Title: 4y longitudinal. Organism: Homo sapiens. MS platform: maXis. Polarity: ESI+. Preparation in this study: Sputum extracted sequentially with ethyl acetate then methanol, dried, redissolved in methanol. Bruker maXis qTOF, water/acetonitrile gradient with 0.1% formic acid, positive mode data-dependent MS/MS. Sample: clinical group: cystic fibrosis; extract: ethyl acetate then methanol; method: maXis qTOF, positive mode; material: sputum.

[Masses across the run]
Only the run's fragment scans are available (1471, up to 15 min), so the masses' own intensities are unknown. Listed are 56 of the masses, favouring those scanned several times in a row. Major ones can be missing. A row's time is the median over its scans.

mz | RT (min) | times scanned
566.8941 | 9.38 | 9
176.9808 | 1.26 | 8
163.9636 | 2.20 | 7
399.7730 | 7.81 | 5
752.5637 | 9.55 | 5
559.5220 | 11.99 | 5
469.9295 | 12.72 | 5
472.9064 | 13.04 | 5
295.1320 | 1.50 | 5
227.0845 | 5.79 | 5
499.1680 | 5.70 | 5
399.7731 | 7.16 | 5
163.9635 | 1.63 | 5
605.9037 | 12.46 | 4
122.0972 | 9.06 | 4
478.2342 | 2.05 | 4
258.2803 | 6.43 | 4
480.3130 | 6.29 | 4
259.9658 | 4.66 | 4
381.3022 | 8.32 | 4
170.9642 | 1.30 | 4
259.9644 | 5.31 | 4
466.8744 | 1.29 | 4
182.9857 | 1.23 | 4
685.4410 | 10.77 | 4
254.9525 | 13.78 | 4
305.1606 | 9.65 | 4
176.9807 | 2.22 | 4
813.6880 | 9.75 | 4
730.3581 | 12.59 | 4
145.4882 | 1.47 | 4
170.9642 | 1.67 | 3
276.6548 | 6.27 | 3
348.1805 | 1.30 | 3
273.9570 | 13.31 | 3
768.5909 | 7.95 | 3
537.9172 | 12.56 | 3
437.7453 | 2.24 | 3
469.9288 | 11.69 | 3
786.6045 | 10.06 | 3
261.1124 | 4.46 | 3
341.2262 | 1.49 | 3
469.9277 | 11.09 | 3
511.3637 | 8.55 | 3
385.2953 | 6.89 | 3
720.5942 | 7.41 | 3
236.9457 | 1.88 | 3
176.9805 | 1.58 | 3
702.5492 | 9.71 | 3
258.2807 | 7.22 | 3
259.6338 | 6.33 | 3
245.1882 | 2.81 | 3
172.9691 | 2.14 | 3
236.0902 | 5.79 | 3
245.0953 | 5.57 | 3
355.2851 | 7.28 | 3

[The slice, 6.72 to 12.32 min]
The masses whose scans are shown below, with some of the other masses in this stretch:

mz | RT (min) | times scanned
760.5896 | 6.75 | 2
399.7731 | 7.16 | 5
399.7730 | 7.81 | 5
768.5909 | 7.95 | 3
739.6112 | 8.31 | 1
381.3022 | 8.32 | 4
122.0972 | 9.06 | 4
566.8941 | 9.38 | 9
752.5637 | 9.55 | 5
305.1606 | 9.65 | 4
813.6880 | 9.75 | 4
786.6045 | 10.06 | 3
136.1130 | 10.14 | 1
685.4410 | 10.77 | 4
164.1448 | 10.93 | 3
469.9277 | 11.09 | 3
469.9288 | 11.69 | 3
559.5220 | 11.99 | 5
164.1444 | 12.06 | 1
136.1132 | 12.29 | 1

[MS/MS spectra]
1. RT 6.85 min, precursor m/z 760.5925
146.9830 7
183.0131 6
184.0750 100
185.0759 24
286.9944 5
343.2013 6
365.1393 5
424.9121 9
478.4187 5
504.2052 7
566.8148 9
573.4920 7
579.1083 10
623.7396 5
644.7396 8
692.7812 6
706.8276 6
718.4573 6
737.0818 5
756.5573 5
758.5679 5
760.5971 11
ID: Lipid PC 34:1 (C42H82NO8P, [M+H]+); chains and positions are not fixed. (p = 0.98)

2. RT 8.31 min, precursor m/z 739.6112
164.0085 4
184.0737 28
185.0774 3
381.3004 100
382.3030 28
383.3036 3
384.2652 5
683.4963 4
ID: The ion is C42H84NaO8+. (p = 0.96)

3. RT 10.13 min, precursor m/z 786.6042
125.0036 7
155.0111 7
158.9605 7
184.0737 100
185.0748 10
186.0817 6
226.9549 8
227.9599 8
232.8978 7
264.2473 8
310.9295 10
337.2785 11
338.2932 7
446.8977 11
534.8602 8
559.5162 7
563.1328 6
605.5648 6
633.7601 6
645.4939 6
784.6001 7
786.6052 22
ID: The ion is C44H85NO8P+. (p = 1.00) Class: Glycerophospholipids.

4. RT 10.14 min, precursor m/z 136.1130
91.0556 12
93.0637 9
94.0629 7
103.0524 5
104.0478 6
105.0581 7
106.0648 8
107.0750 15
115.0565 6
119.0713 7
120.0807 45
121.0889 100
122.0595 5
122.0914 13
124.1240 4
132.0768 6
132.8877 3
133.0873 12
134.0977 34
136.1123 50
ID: The ion is C9H14N+. (p = 1.00) Class: Pyridines and derivatives.

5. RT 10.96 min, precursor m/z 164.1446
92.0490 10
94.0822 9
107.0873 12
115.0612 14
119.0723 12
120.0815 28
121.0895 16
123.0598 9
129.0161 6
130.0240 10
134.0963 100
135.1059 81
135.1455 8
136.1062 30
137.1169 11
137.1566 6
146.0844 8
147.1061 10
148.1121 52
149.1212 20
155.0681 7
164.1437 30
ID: C11H18N+; most likely C11H17N as [M+H]+. No structure assigned. (p = 0.95) Class: Pyridines and derivatives.

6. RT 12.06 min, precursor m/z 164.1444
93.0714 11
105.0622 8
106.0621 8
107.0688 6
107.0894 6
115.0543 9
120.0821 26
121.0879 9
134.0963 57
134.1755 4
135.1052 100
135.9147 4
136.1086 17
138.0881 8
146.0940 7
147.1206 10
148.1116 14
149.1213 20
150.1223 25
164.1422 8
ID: C11H18N+; most likely C11H17N as [M+H]+. No structure assigned. (p = 0.97)

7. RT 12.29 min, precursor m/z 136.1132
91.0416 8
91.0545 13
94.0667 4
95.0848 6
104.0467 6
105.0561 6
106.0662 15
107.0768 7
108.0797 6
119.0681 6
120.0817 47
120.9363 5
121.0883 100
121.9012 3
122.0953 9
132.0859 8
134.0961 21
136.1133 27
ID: The ion is C9H14N+. (p = 1.00) Class: Pyridines and derivatives.

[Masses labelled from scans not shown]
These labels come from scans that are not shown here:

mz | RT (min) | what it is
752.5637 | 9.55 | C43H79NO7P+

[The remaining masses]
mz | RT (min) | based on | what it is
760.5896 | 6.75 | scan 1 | PC 34:1, C42H82NO8P [M+H]+
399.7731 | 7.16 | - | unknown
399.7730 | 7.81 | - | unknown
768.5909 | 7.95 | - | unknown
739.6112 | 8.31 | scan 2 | C42H84NaO8+
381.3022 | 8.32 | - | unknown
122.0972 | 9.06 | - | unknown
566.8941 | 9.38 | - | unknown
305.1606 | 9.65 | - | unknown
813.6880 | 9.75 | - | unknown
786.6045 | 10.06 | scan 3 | C44H85NO8P+
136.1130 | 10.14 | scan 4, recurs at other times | C9H14N+ (perhaps background, or a peak's tail)
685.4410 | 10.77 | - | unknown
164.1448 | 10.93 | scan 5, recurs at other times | probably C11H17N [M+H]+ (perhaps background, or a peak's tail)
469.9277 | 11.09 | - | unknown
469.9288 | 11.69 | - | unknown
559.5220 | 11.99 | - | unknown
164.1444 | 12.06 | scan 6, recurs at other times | probably C11H17N [M+H]+ (perhaps background, or a peak's tail)
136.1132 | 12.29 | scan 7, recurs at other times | C9H14N+ (perhaps background, or a peak's tail)